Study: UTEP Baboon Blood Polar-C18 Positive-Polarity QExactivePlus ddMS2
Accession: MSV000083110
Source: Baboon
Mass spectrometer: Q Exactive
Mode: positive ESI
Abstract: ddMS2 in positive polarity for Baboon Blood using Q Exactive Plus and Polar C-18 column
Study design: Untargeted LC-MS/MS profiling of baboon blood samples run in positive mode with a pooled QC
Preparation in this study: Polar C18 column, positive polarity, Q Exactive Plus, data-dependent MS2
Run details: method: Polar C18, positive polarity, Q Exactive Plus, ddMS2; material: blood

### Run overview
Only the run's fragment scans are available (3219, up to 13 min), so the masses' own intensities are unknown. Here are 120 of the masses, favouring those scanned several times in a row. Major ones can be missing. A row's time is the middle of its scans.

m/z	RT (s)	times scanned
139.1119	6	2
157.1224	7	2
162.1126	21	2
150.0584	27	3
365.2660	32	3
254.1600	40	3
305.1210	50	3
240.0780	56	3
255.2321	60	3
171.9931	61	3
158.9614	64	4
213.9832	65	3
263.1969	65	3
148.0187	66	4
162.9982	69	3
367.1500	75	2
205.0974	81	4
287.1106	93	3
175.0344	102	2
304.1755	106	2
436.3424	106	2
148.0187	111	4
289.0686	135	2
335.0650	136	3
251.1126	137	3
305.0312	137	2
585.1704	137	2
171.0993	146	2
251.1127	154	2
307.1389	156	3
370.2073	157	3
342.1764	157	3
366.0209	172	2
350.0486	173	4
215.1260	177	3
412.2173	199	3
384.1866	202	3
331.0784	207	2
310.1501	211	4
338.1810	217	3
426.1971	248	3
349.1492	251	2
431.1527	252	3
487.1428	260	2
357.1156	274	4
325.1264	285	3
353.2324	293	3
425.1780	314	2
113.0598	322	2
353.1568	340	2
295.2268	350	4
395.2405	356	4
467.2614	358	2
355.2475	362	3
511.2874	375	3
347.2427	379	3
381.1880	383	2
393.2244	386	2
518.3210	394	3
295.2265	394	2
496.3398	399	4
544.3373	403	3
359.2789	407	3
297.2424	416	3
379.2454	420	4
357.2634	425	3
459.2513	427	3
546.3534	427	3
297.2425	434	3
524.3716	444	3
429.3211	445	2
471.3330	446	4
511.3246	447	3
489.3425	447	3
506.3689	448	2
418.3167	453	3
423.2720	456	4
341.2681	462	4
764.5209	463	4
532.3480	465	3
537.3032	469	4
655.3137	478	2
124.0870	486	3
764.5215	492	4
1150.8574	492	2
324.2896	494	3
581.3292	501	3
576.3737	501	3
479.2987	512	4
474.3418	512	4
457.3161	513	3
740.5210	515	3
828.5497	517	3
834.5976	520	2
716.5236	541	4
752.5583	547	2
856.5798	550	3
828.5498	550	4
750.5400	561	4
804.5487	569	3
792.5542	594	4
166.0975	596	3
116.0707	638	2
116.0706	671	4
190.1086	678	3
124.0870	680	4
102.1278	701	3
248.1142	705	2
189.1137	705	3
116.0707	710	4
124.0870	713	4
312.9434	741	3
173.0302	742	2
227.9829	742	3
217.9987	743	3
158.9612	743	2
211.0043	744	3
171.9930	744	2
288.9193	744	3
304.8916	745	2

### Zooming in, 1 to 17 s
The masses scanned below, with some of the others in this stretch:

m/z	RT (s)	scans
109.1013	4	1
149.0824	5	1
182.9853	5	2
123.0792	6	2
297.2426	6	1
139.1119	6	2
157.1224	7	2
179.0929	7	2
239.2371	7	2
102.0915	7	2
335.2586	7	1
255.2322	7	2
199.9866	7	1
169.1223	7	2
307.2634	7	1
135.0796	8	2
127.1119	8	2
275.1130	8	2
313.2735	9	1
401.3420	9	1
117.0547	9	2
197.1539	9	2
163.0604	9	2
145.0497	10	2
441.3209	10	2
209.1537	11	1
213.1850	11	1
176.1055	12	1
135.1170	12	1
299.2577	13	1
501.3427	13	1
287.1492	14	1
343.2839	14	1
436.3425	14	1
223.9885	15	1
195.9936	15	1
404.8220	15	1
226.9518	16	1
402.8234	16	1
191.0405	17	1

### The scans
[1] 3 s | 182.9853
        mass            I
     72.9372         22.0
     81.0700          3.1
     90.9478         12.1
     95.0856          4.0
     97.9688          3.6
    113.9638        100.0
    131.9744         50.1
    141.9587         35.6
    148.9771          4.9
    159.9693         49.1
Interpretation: Reads as inorganic or metal-containing ion.

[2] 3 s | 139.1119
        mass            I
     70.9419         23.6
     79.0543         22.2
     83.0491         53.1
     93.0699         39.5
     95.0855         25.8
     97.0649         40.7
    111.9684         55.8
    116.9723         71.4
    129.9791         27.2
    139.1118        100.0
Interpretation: Mass differences fit C3H6 to 97.0649, C2H6O to 93.0699, C4H8 to 83.0491. Composition C9H15O+; not identified further.
Chance of each structure for C9H14O [M+H]+: 2,4-Nonadienal, CCCCC=CC=CC=O, p=0.25; none of these, p=0.75

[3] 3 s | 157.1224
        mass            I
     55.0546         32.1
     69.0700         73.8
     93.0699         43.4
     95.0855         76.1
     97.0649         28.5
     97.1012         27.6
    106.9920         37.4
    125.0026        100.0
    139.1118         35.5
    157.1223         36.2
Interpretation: Mass differences fit H2O to 139.1118, C2H4O2 to 97.1012. Ion C9H17O2+, likely [M+H]+ of C9H16O2; structure open.
Chance of each structure for C9H16O2 [M+H]+: Delta-nonalactone, CCCCC1CCCC(=O)O1, p=0.28; -Nonanolactone, CCCCCC1CCC(=O)O1, p=0.14; 3-Methyl-4-octanolide, CCCCC1OC(=O)CC1C, p=0.05; 4-Hydroxynonenal, CCCCCC(O)C=CC=O, p=0.03; none of these, p=0.50

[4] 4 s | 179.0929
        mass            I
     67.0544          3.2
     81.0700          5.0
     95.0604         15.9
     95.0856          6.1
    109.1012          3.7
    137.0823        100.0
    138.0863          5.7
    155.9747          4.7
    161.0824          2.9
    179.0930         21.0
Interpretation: Mass differences fit C2H2O to 137.0823. Ion C8H11N4O+, likely [M+H]+ of C8H10N4O; structure open.

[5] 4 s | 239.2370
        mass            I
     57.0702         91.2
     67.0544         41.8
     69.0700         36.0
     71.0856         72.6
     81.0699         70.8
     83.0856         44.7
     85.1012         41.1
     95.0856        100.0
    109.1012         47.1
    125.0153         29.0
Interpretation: Composition C16H31O+; not identified further. Class: Fatty Acyls.

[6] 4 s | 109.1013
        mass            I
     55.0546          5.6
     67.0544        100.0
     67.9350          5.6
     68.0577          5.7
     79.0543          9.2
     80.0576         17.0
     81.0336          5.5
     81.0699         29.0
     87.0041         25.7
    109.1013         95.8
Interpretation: Mass differences fit C2H4 to 81.0699, C3H6 to 67.0544. Composition C8H13+; not identified further. A better scan would help confirm this.

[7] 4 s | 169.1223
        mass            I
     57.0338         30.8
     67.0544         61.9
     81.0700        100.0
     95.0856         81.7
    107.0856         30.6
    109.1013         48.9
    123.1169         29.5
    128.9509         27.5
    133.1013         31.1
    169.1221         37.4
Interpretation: Composition C10H17O2+; not identified further.

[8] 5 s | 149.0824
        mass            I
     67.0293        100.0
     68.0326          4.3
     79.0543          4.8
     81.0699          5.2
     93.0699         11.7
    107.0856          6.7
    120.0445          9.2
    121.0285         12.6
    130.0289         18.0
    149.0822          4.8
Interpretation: Tentative composition C7H9N4+. The call may need more than this one scan.

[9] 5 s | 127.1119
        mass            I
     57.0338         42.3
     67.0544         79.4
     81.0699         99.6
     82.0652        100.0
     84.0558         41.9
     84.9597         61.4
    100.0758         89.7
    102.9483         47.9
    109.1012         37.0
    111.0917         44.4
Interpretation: Mass differences fit H2O to 109.1012, C2H6O to 81.0699. Fragments with one fitting formula: 111.0917 C6H11N2+, 82.0652 C5H8N+, 81.0699 C6H9+, 67.0544 C5H7+, 57.0338 C3H5O+.

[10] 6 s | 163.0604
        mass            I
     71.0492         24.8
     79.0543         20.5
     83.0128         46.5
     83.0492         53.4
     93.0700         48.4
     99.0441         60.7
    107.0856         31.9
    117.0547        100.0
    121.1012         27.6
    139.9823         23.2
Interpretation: Composition C6H11O5+; not identified further.

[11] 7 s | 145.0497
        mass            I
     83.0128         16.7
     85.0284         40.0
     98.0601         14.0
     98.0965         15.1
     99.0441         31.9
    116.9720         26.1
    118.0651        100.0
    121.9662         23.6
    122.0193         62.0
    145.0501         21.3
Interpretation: Mass differences fit CH2O2 to 99.0441, C2H4O2 to 85.0284. Composition C6H9O4+; not identified further. Some main peaks are unassigned, so the spectrum may be mixed.

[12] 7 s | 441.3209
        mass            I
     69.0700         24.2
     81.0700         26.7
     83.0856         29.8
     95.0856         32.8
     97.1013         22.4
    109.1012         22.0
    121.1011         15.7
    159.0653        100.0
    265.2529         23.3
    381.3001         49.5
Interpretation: Mass differences fit C2H4O2 to 381.3001. Ion C25H45O6+, likely [M+H]+ of C25H44O6; structure open.

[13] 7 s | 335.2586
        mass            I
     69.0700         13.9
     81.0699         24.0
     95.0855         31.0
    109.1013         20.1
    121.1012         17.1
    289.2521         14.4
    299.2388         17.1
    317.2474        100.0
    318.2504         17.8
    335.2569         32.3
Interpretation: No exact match. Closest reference: FA 20:3 ([M+H-H2O]+ 289.2526), shifted by +46.0055 (+CH2O2). That gives C21H35O3+. The scaffold is a hypothesis.

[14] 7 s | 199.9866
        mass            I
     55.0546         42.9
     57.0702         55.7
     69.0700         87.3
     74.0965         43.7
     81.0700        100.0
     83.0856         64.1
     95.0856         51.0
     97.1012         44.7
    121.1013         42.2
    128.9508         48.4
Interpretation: Unassigned.

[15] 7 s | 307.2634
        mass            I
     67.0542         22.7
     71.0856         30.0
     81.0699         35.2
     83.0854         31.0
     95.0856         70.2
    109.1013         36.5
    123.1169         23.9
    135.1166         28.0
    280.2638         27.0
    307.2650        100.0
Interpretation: Composition C20H35O2+; not identified further.

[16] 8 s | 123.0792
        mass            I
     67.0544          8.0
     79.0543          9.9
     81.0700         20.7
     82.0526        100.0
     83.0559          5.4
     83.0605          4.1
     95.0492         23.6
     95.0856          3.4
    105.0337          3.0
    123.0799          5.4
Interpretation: Composition C8H11O+; not identified further. Some main peaks are unassigned, so the spectrum may be mixed.

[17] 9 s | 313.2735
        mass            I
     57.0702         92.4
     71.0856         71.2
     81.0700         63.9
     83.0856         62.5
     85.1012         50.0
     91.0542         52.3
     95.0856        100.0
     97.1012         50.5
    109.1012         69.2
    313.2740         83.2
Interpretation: Composition C19H37O3+; not identified further.

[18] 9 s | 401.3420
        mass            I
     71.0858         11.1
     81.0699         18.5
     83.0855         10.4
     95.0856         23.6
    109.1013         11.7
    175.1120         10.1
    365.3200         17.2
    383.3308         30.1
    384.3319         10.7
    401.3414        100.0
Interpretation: Composition C27H45O2+; not identified further.

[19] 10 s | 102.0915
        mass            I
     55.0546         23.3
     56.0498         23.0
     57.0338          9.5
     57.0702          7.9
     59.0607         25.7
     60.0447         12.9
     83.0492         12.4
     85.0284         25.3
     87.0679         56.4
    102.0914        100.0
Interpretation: Mass differences fit C3H6 to 60.0447, CH3NO to 57.0702, C2H7N to 57.0338, C2H6O to 56.0498. Tentative composition C5H12NO+.

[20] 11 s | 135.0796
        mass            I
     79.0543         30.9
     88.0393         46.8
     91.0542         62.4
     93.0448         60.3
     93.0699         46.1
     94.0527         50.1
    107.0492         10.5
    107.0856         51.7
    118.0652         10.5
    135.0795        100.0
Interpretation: Mass differences fit CO to 107.0856, C2H4 to 107.0492, C2H2O to 93.0699. Fragments with one fitting formula: 107.0856 C8H11+, 93.0699 C7H9+, 93.0448 C5H5N2+, 91.0542 C7H7+, 79.0543 C6H7+.

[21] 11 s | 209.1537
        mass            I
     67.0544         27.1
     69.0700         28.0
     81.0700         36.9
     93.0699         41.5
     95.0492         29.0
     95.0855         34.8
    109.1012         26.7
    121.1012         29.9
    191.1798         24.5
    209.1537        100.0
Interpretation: Composition C13H21O2+; not identified further.

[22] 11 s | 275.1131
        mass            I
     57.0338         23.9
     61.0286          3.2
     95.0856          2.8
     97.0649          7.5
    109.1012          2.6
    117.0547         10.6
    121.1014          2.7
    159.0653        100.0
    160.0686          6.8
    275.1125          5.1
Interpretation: Tentative composition C12H19O7+. The call may need more than this one scan.

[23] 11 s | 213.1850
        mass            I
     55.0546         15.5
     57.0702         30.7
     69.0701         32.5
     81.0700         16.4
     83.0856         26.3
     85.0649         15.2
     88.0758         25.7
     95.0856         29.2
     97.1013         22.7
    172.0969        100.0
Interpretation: Composition C13H25O2+; not identified further.

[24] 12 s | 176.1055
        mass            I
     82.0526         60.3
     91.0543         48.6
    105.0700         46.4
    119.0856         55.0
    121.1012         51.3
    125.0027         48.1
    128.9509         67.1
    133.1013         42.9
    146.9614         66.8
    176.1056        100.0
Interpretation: Tentative composition C9H15NNaO+. Another ion of the same compound would help confirm this.

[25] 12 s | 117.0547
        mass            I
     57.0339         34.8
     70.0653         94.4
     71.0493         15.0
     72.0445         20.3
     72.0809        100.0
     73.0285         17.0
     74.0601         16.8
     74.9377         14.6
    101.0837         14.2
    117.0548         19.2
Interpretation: Mass differences fit CH2O2 to 71.0493, C2H4O2 to 57.0339. Fragments with one fitting formula: 73.0285 C3H5O2+, 72.0445 C3H6NO+, 71.0493 C4H7O+, 57.0339 C3H5O+.

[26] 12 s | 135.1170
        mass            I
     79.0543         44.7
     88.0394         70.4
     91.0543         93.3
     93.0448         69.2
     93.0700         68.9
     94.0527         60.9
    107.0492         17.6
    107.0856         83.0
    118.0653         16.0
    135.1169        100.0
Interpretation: Composition C10H15+; not identified further. May be an in-source fragment.

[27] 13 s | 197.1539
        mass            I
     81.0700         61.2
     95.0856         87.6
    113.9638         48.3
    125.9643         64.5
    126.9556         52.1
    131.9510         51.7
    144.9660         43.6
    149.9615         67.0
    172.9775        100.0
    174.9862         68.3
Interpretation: Tentative composition C12H21O2+. Some main peaks are unassigned, so the spectrum may be mixed.

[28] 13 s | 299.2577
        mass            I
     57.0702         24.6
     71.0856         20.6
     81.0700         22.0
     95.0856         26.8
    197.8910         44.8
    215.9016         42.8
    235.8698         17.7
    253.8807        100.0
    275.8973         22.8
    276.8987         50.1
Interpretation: Composition C18H35O3+; not identified further. Some main peaks are unassigned, so the spectrum may be mixed.

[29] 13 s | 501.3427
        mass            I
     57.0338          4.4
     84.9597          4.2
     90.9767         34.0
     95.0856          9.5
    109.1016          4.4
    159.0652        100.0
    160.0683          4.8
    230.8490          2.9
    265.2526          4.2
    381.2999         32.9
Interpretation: Ion C27H49O8+, likely [M+H]+ of C27H48O8; structure open.
Chance of each structure for C27H48O8 [M+H]+: 2,3-diacetyloxypropyl 12-acetyloxyoctadecanoate, CCCCCCC(CCCCCCCCCCC(=O)OCC(COC(C)=O)OC(C)=O)OC(C)=O, p=0.25; CCCCCCCC(CCCCCCCCCC(=O)OCC(COC(C)=O)OC(C)=O)OC(C)=O, p=0.06; 2,3-diacetyloxypropyl 3-acetyloxyoctadecanoate, CCCCCCCCCCCCCCCC(CC(=O)OCC(COC(C)=O)OC(C)=O)OC(C)=O, p=0.05; 2,3-diacetyloxypropyl 9-acetyloxyoctadecanoate, CCCCCCCCCC(CCCCCCCC(=O)OCC(COC(C)=O)OC(C)=O)OC(C)=O, p=0.04; none of these, p=0.60

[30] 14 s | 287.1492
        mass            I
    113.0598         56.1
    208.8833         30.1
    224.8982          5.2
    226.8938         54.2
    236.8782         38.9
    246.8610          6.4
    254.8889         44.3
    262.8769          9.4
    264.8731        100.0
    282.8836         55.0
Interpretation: Tentative composition C14H23O6+. Some main peaks are unassigned, so the spectrum may be mixed.

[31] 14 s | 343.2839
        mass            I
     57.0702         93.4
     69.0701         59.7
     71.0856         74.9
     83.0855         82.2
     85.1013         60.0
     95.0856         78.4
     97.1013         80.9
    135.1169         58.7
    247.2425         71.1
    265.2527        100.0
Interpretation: [M+H]+ of C20H38O4; a weak lead is 9-acetyloxyoctadecanoic acid, CCCCCCCCCC(CCCCCCCC(=O)O)OC(C)=O or something close to it.
Chance of each structure for C20H38O4 [M+H]+: 9-acetyloxyoctadecanoic acid, CCCCCCCCCC(CCCCCCCC(=O)O)OC(C)=O, p=0.05; 12-acetyloxyoctadecanoic acid, CCCCCCC(CCCCCCCCCCC(=O)O)OC(C)=O, p=0.05; 8-acetyloxyoctadecanoic acid, CCCCCCCCCCC(CCCCCCC(=O)O)OC(C)=O, p=0.05; 10-acetyloxyoctadecanoic acid, CCCCCCCCC(CCCCCCCCC(=O)O)OC(C)=O, p=0.03; none of these, p=0.82

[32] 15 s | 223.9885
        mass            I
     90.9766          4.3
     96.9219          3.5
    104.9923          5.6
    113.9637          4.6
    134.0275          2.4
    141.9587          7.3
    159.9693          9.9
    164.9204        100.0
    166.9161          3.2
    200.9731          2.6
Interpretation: Reads as inorganic or metal-containing ion.

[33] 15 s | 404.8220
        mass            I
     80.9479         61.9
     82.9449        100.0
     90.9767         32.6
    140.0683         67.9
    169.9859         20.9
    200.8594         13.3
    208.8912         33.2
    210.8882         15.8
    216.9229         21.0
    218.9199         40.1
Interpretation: Reads as inorganic or metal-containing ion.

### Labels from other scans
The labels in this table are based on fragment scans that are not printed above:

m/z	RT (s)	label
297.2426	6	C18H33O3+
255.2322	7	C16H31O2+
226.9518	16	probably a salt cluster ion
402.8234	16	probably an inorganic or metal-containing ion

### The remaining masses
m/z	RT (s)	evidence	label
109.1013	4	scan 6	probably C8H13+
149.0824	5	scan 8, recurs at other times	tentatively C7H9N4+ (perhaps background, or a peak's tail)
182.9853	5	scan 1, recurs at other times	probably an inorganic or metal-containing ion (perhaps background, or a peak's tail)
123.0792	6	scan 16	probably C8H11O+ (the spectrum may be mixed)
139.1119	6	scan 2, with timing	probably [M+H-H2O]+ of the molecule that gives 157.1224 (C9H16O2)
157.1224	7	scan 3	probably C9H16O2 [M+H]+
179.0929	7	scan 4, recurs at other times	probably C8H10N4O [M+H]+ (perhaps background, or a peak's tail)
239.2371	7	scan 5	C16H31O+
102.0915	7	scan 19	tentatively C5H12NO+
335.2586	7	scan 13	C21H35O3+
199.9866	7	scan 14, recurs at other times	not assigned (perhaps background, or a peak's tail)
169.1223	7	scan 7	C10H17O2+
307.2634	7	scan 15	C20H35O2+
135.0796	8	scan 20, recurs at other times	not assigned (perhaps background, or a peak's tail)
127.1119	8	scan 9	not assigned
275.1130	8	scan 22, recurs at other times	tentatively C12H19O7+ (perhaps background, or a peak's tail)
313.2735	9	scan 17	C19H37O3+
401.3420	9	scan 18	C27H45O2+
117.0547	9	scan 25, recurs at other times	not assigned (perhaps background, or a peak's tail)
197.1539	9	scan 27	tentatively C12H21O2+ (the spectrum may be mixed)
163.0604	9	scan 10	C6H11O5+
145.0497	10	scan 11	probably C6H9O4+ (the spectrum may be mixed)
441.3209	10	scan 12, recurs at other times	probably C25H44O6 [M+H]+ (perhaps background, or a peak's tail)
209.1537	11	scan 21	C13H21O2+
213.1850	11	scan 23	C13H25O2+
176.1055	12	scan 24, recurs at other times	tentatively C9H15NNaO+ (perhaps background, or a peak's tail)
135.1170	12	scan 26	C10H15+
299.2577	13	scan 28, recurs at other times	probably C18H35O3+ (the spectrum may be mixed) (perhaps background, or a peak's tail)
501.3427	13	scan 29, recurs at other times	probably C27H48O8 [M+H]+ (perhaps background, or a peak's tail)
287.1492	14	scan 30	tentatively C14H23O6+ (the spectrum may be mixed)
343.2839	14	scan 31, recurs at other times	tentatively 9-acetyloxyoctadecanoic acid or an isomer, C20H38O4 [M+H]+ (perhaps background, or a peak's tail)
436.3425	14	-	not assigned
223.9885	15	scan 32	probably an inorganic or metal-containing ion
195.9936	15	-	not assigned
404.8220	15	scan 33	probably an inorganic or metal-containing ion
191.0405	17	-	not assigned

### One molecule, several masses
- At 7 s, 2 masses probably come from one molecule, C9H16O2: 157.1224 [M+H]+ and 139.1119 [M+H-H2O]+.